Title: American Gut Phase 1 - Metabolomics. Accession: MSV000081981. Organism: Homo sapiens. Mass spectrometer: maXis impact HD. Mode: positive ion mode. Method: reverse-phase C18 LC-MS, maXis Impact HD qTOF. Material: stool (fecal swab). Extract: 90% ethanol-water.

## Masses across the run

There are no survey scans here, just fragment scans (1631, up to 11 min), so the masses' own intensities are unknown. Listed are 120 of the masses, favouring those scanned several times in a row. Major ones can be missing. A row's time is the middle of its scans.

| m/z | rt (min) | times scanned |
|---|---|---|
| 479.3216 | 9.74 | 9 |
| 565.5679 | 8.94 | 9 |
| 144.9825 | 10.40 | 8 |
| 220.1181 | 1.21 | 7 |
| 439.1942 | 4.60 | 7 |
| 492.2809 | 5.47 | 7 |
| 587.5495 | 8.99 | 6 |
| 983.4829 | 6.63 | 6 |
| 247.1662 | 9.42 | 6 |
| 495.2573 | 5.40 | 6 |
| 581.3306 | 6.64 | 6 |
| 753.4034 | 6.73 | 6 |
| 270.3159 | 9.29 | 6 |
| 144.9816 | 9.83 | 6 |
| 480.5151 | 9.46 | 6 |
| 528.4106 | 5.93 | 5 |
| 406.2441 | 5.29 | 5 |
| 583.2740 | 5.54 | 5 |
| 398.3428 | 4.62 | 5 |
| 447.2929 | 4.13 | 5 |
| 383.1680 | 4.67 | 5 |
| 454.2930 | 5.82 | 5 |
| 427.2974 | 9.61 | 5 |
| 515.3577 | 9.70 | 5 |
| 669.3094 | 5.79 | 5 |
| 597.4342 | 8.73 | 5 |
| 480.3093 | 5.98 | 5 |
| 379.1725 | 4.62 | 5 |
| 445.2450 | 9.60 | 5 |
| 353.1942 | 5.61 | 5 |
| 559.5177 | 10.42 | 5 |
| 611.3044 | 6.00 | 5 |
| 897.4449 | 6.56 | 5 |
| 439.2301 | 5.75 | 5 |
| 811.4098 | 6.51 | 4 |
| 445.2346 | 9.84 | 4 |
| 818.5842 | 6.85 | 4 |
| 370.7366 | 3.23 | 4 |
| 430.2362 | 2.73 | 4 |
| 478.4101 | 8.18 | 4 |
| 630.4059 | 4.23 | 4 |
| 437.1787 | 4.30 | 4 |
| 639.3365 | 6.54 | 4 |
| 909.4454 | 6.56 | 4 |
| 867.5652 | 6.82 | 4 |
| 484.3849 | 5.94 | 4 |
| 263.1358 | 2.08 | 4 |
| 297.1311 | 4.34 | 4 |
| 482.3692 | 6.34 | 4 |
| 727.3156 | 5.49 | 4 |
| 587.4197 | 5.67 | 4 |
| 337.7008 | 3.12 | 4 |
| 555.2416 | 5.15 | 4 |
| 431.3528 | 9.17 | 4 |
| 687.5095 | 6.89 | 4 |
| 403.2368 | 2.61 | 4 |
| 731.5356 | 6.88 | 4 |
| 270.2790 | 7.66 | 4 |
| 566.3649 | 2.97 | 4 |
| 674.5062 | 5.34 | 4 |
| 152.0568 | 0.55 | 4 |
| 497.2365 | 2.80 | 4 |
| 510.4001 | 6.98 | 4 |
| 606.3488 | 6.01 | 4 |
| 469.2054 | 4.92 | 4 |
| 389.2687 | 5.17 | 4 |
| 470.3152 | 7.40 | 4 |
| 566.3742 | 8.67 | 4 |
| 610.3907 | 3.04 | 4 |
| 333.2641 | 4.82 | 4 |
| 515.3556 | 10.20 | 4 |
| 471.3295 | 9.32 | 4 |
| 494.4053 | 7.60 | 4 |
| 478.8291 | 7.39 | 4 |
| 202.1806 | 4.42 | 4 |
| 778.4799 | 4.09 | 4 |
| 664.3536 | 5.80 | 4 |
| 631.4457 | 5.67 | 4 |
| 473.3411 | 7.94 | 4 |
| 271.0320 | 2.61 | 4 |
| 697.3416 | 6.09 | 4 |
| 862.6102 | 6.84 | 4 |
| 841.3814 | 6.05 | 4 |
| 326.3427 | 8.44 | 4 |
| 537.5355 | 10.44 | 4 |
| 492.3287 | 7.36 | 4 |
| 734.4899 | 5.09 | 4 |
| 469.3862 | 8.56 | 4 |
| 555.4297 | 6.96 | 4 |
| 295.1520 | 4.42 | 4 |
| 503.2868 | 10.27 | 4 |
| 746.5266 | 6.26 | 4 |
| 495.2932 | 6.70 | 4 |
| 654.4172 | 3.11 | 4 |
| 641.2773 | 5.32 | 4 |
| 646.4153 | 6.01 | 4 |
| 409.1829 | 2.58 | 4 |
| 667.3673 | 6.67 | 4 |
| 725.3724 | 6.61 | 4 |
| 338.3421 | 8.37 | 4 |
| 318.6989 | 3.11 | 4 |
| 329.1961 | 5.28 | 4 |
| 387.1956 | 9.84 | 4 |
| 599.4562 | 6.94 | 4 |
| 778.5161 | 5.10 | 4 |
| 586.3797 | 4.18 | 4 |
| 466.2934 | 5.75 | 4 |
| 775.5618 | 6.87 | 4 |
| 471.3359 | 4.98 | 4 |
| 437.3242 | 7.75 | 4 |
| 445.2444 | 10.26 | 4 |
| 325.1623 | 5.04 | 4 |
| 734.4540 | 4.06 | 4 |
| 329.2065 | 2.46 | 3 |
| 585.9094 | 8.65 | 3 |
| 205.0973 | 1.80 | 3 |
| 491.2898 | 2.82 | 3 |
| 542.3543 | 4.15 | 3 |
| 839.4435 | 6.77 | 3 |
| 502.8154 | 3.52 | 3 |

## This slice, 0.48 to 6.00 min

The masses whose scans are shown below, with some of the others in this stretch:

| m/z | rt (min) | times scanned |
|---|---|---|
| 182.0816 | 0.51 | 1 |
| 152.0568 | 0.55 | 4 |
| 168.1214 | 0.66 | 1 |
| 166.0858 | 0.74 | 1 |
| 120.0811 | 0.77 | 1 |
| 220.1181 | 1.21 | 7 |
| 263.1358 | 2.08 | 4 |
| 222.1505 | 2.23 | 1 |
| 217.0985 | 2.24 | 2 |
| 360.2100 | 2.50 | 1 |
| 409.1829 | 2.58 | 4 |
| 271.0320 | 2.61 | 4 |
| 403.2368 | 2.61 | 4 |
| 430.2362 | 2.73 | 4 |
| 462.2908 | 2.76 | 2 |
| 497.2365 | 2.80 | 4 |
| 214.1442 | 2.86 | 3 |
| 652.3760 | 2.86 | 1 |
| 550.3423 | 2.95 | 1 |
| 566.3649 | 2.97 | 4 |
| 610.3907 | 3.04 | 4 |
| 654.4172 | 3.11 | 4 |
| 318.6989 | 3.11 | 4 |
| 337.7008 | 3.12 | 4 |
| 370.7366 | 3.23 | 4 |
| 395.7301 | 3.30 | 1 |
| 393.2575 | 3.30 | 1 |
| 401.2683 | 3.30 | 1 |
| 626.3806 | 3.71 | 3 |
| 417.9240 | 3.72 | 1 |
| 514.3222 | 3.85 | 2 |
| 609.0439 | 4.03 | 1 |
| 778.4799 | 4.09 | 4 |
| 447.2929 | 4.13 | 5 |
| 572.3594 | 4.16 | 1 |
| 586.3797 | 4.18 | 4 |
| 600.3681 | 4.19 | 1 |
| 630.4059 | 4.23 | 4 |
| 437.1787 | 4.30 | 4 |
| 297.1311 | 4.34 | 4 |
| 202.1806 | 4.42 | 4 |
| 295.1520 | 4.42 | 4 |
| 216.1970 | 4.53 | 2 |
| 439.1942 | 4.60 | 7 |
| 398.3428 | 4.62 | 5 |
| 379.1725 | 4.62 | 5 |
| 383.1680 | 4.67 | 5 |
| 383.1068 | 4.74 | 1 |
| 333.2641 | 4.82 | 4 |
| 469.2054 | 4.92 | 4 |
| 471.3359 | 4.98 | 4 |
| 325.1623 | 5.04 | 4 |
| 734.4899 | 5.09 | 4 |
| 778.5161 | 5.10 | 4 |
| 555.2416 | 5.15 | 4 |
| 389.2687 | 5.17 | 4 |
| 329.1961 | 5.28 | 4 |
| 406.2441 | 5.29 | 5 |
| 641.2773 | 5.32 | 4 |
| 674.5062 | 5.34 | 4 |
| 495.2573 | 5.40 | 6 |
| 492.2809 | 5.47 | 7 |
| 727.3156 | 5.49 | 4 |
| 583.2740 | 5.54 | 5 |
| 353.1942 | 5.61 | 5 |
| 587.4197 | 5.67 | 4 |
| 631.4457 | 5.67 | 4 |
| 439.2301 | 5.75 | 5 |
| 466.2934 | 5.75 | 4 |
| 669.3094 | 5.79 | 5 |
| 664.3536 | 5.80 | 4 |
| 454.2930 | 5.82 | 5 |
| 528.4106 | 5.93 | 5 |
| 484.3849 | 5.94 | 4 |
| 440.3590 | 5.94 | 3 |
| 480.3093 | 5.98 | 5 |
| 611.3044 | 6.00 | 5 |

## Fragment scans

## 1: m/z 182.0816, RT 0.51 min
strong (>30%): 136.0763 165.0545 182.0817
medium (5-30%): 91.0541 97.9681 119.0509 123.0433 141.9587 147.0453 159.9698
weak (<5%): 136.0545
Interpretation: [M+H]+ of Tyrosine (C9H11NO3); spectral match. NC(Cc1ccc(O)cc1)C(=O)O. Belongs to Organic acids and derivatives > Carboxylic acids and derivatives.
Annotated peaks:
- 182.0817 C9H12NO3+ precursor
- 165.0545 C9H9O3+ (loss of NH3)
- 136.0763 C8H10NO+ (loss of CH2O2)
- 123.0433 C7H7O2+ (loss of C2H5NO)
- 91.0541 C7H7+ (loss of C2H5NO3)

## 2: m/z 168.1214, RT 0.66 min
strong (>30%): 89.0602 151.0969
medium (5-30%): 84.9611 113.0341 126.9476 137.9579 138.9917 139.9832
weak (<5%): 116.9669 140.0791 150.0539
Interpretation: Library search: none. No formula scored well.

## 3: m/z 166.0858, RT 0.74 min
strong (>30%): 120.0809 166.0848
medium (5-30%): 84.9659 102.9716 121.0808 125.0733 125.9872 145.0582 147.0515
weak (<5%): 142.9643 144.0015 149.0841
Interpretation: Likely formula C9H11NO2 ([M+H]+, ion C9H12NO2+). Confidence 0.99.
Annotated peaks:
- 166.0848 C9H12NO2+ precursor
- 120.0809 C8H10N+ (loss of CH2O2)
Candidates for C9H11NO2 [M+H]+, with the chance of each:
- Atrolactamide, CC(O)(C(N)=O)c1ccccc1 (0.10)
- something else (0.90)

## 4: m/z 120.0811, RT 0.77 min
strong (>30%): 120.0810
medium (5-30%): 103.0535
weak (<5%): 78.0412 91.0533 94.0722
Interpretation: The ion is C8H10N+. Confidence 1.00.
Annotated peaks:
- 120.0810 C8H10N+ precursor
- 103.0535 C8H7+ (loss of NH3)
- 91.0533 C7H7+ (loss of CH3N)

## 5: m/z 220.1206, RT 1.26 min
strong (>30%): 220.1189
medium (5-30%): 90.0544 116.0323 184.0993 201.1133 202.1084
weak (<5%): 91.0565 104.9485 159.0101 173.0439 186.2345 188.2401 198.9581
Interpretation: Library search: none. No formula scored well. Mass differences fit 2 H2O to 184.0993.

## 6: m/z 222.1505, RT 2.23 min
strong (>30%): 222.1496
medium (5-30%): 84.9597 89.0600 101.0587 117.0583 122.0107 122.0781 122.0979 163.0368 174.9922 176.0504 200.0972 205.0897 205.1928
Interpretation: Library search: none. No formula scored well. Fragments with one fitting formula: 89.0600 C4H9O2+. Often a marker: 89.0600 (polyethylene glycol unit); isomers are possible.

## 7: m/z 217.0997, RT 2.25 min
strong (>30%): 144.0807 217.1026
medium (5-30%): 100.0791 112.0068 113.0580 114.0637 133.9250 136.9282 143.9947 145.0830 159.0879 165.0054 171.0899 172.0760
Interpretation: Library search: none. No formula scored well.

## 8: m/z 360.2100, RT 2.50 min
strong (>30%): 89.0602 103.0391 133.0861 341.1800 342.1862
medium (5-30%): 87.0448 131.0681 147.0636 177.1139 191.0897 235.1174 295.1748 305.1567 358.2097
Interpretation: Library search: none. No formula scored well. Fragments with one fitting formula: 103.0391 C4H7O3+, 89.0602 C4H9O2+, 87.0448 C4H7O2+. Often a marker: 89.0602 (polyethylene glycol unit); isomers are possible.

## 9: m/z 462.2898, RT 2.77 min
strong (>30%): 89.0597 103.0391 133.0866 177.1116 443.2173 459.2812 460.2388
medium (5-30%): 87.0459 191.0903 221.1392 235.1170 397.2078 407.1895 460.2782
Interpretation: Likely formula C19H40O11 ([M+NH4]+, ion C19H44NO11+). Confidence 0.93.
Annotated peaks:
- 235.1170 C10H19O6+
- 221.1392 C10H21O5+
- 191.0903 C8H15O5+
- 177.1116 C8H17O4+
- 103.0391 C4H7O3+
- 89.0597 C4H9O2+
Candidates for C19H40O11 [M+NH4]+, with the chance of each:
- OCCOCCOCCOCCOCCOCCOCCOCCOCCOCO (0.28)
- COC(O)COCCOCCOCCOCCOCCOCCOCCOCCO (0.04)
- OCCOCCOCCOCCOCCOCCOCCOCCOCC(O)CO (in silico) (0.03)
- something else (0.65)

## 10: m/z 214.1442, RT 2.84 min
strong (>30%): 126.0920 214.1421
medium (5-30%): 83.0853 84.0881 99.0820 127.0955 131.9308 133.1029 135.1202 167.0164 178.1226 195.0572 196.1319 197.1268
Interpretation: The ion is C11H20NO3+. A better scan would help confirm this. Confidence 0.98.
Annotated peaks:
- 214.1421 C11H20NO3+ precursor
- 196.1319 C11H18NO2+ (loss of H2O)
- 178.1226 C11H16NO+ (loss of 2 H2O)
- 126.0920 C7H12NO+ (loss of C4H8O2)
- 83.0853 C6H11+ (loss of C5H9NO3)

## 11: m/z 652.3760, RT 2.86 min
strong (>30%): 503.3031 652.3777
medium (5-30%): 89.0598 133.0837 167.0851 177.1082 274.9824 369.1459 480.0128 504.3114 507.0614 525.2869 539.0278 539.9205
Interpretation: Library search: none. No formula scored well. Fragments with one fitting formula: 89.0598 C4H9O2+. Often a marker: 89.0598 (polyethylene glycol unit); isomers are possible.

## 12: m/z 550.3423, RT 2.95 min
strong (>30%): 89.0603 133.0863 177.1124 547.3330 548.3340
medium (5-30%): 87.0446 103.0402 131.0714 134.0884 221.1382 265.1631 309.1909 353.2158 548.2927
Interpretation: Likely formula C23H48O13 ([M+NH4]+, ion C23H52NO13+). Confidence 0.99. Class: Organooxygen compounds.
Annotated peaks:
- 265.1631 C12H25O6+
- 221.1382 C10H21O5+
- 177.1124 C8H17O4+
- 89.0603 C4H9O2+
- 87.0446 C4H7O2+
Candidates for C23H48O13 [M+NH4]+, with the chance of each:
- OCCOCCOCCOCCOCCOCCOCCOCCOCCOCCOCCOCO (in silico) (0.06)
- OCCOCCOCCOCCOCCOCCOCCOCCOCCOCCOCC(O)CO (in silico) (0.05)
- something else (0.89)

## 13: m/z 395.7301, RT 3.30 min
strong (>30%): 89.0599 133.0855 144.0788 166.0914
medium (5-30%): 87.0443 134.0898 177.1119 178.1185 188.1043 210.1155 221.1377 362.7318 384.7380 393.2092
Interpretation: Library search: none. No formula scored well. Fragments with one fitting formula: 89.0599 C4H9O2+, 87.0443 C4H7O2+. Often a marker: 89.0599 (polyethylene glycol unit); isomers are possible.

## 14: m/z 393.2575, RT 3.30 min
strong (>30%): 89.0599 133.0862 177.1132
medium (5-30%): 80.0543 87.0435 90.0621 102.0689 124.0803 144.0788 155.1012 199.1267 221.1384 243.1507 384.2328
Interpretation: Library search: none. No formula scored well. Fragments with one fitting formula: 89.0599 C4H9O2+, 87.0435 C4H7O2+. Often a marker: 89.0599 (polyethylene glycol unit); isomers are possible.

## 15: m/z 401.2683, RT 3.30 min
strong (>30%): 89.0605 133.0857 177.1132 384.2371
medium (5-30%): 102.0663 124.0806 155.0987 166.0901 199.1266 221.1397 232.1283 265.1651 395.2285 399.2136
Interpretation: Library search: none. No formula scored well. Fragments with one fitting formula: 89.0605 C4H9O2+. Often a marker: 89.0605 (polyethylene glycol unit); isomers are possible.

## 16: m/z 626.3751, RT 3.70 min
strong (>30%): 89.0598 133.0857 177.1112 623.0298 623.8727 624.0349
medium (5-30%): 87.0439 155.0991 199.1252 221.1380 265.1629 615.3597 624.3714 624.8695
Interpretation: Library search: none. No formula scored well. Fragments with one fitting formula: 89.0598 C4H9O2+, 87.0439 C4H7O2+. Often a marker: 89.0598 (polyethylene glycol unit); isomers are possible.

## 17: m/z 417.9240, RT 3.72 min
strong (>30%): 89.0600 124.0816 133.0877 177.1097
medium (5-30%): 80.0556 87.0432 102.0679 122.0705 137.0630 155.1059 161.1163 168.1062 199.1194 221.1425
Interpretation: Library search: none. No formula scored well. Fragments with one fitting formula: 122.0705 C6H8N3+, 89.0600 C4H9O2+, 87.0432 C4H7O2+. Often a marker: 89.0600 (polyethylene glycol unit); isomers are possible.

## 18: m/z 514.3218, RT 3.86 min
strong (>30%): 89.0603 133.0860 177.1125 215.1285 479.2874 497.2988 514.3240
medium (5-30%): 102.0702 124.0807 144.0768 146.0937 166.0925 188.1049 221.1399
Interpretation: Likely formula C23H44O11 ([M+NH4]+, ion C23H48NO11+). Confidence 0.91.
Annotated peaks:
- 514.3240 C23H48NO11+ precursor
- 221.1399 C13H19NO2+•
- 215.1285 C11H19O4+
- 177.1125 C8H17O4+
- 89.0603 C4H9O2+
Candidates for C23H44O11 [M+NH4]+, with the chance of each:
- O=C(O)CCCCCCCC(=O)OCCOCCOCCOCCOCCOCCOCCO (in silico) (0.18)
- something else (0.82)

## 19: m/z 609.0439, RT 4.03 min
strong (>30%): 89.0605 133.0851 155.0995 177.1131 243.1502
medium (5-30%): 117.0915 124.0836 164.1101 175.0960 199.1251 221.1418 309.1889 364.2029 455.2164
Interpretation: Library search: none. No formula scored well. Fragments with one fitting formula: 117.0915 C6H13O2+, 89.0605 C4H9O2+. Often a marker: 89.0605 (polyethylene glycol unit); isomers are possible.

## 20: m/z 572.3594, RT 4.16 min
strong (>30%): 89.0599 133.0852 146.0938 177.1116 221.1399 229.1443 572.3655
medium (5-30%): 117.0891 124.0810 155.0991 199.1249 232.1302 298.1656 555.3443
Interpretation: The ion is C26H54NO12+. Confidence 0.97.
Annotated peaks:
- 572.3655 C26H54NO12+ precursor
- 298.1656 C15H24NO5+
- 229.1443 C12H21O4+
- 221.1399 C13H19NO2+•
- 177.1116 C8H17O4+
- 89.0599 C4H9O2+

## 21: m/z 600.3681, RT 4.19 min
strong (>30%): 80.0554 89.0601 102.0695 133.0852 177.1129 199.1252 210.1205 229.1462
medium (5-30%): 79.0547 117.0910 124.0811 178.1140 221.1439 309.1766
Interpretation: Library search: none. No formula scored well. Fragments with one fitting formula: 117.0910 C6H13O2+, 89.0601 C4H9O2+, 79.0547 C6H7+. Often a marker: 89.0601 (polyethylene glycol unit); isomers are possible.

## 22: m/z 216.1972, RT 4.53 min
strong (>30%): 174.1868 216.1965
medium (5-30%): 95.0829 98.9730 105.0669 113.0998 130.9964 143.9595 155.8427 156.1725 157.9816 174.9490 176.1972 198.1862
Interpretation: The ion is C12H26NO2+. A better scan would help confirm this.

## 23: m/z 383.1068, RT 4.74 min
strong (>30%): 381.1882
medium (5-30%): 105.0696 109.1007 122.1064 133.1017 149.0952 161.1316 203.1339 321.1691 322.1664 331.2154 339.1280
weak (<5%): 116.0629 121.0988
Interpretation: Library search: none. No formula scored well. Fragments with one fitting formula: 161.1316 C12H17+, 109.1007 C8H13+, 105.0696 C8H9+.

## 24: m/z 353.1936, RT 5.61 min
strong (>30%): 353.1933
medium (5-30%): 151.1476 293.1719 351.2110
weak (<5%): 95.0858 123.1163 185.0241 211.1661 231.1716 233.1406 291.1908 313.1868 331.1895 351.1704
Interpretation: Likely formula C17H30O6 ([M+Na]+, ion C17H30NaO6+). Confidence 0.92.
Annotated peaks:
- 353.1933 C17H30NaO6+ precursor
- 293.1719 C15H26NaO4+ (loss of C2H4O2)
- 291.1908 C16H28NaO3+ (loss of CH2O3)
- 231.1716 C14H24NaO+ (loss of C3H6O5)
- 211.1661 C11H24NaO2+ (loss of C6H6O4)
- 151.1476 C11H19+
- 123.1163 C9H15+
- 95.0858 C7H11+
Candidates for C17H30O6 [M+Na]+, with the chance of each:
- (3,7-diacetyloxy-2,8-dimethylnonan-5-yl) acetate, CC(=O)OC(CC(OC(C)=O)C(C)C)CC(OC(C)=O)C(C)C (0.11)
- 2,2-bis(acetyloxymethyl)nonyl acetate, CCCCCCCC(COC(C)=O)(COC(C)=O)COC(C)=O (0.11)
- something else (0.78)

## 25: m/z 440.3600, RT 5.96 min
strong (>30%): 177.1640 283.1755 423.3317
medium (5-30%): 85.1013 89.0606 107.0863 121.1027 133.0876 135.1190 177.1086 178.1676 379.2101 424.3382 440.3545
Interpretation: Likely formula C22H46O7 ([M+NH4]+, ion C22H50NO7+). A better scan would help confirm this. Confidence 0.70.
Annotated peaks:
- 440.3545 C22H50NO7+ precursor
- 423.3317 C22H47O7+ (loss of NH3)
- 283.1755 C12H27O7+ (loss of C10H23N)
- 177.1640 C13H21+
- 107.0863 C8H11+
- 85.1013 C6H13+
Candidates for C22H46O7 [M+NH4]+, with the chance of each:
- CCCCCCCCCCOCCOCCOCCOCCOCCOCCO (0.27)
- CCCCCCC(CCC)OCCOCCOCCOCCOCCOCCO (0.05)
- something else (0.68)

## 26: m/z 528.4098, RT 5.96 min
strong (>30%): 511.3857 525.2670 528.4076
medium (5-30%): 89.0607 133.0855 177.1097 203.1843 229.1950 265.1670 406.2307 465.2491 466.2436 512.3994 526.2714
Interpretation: Tentative composition C26H58NO9+. A better scan would help confirm this.

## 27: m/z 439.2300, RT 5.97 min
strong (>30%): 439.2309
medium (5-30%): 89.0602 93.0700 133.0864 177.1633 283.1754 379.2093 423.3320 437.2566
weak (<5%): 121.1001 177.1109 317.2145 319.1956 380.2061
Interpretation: Likely formula C21H36O8 ([M+Na]+, ion C21H36NaO8+). Confidence 0.79.
Annotated peaks:
- 439.2309 C21H36NaO8+ precursor
- 379.2093 C19H32NaO6+ (loss of C2H4O2)
- 283.1754 C12H27O7+ (loss of C9H9NaO)
- 177.1633 C13H21+
- 177.1109 C8H17O4+
- 121.1001 C9H13+
- 93.0700 C7H9+
- 89.0602 C4H9O2+

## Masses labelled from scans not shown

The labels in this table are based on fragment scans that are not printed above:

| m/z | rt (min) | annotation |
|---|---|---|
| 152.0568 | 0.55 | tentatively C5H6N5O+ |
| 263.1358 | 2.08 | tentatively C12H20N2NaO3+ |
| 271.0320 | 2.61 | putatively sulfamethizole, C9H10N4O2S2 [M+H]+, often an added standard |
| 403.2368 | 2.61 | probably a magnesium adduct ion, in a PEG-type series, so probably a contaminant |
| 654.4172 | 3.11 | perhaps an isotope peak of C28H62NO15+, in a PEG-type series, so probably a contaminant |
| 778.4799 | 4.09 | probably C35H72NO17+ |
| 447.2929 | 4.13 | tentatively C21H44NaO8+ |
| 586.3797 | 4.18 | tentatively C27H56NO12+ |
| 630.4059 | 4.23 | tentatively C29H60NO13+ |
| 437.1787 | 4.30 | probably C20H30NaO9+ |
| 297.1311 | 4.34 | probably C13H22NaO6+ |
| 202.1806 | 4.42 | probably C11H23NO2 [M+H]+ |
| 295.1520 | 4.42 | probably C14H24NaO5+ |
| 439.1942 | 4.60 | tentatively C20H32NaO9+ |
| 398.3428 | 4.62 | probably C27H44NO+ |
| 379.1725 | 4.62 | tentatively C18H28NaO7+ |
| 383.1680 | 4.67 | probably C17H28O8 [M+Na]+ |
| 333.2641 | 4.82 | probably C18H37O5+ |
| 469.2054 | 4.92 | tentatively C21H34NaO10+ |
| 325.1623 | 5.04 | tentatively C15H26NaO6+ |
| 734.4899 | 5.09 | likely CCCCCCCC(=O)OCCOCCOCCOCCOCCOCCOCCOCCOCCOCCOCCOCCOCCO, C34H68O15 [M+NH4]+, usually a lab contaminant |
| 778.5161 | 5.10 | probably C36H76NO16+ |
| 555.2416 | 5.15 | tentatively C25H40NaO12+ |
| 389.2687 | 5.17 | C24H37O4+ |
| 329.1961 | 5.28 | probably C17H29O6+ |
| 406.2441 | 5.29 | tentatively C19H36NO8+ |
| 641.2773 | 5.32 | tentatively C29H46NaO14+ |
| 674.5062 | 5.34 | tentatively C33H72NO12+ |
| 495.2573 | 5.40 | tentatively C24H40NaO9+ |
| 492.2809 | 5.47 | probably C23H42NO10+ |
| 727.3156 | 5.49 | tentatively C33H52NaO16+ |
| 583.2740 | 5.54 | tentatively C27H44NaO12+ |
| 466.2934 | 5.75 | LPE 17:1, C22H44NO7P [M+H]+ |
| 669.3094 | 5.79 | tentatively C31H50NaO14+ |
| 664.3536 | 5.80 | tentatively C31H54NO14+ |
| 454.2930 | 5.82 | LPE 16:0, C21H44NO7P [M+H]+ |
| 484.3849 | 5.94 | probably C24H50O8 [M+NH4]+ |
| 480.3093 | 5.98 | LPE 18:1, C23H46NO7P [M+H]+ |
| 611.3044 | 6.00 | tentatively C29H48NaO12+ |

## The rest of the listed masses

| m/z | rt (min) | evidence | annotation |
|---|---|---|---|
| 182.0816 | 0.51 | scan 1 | putatively Tyrosine, C9H11NO3 [M+H]+ |
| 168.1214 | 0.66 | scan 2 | not assigned |
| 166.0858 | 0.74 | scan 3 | probably C9H11NO2 [M+H]+ |
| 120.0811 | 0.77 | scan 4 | C8H10N+ |
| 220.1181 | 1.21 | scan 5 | not assigned |
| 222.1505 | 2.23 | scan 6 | not assigned |
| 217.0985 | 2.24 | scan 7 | not assigned |
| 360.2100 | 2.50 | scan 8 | not assigned |
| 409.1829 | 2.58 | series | likely an ethoxylated polymer, one of a series 44.026 Da apart in neutral mass |
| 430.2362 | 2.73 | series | likely an ethoxylated polymer, one of a series 44.026 Da apart in neutral mass |
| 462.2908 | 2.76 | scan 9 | probably C19H40O11 [M+NH4]+, in a PEG-type series, so probably a contaminant |
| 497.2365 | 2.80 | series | likely an ethoxylated polymer, one of a series 44.026 Da apart in neutral mass |
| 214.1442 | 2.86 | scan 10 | probably C11H20NO3+ |
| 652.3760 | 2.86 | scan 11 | not assigned |
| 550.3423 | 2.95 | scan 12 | probably C23H48O13 [M+NH4]+, in a PEG-type series, so probably a contaminant |
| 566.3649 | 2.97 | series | likely an ethoxylated polymer, one of a series 44.026 Da apart in neutral mass |
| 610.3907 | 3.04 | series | likely an ethoxylated polymer, one of a series 44.026 Da apart in neutral mass |
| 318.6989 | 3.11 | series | likely an ethoxylated polymer, one of a series 44.026 Da apart in neutral mass |
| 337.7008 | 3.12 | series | likely an ethoxylated polymer, one of a series 44.026 Da apart in neutral mass |
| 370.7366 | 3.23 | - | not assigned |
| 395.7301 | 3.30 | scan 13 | not assigned |
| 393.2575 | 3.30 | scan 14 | not assigned |
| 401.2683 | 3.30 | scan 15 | not assigned |
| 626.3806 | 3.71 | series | likely an ethoxylated polymer, one of a series 44.026 Da apart in neutral mass |
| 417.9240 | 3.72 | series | likely an ethoxylated polymer, one of a series 44.026 Da apart in neutral mass |
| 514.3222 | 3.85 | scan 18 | probably C23H44O11 [M+NH4]+ |
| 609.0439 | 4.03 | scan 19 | not assigned |
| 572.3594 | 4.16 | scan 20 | C26H54NO12+ |
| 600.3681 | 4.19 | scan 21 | not assigned |
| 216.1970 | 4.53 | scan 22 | probably C12H26NO2+ |
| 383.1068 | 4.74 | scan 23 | not assigned |
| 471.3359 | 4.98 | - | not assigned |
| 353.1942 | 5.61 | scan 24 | probably C17H30O6 [M+Na]+ |
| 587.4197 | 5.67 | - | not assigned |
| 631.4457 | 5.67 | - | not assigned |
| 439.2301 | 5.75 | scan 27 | probably C21H36O8 [M+Na]+ |
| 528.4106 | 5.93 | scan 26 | tentatively C26H58NO9+ |
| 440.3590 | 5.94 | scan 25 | probably C22H46O7 [M+NH4]+ |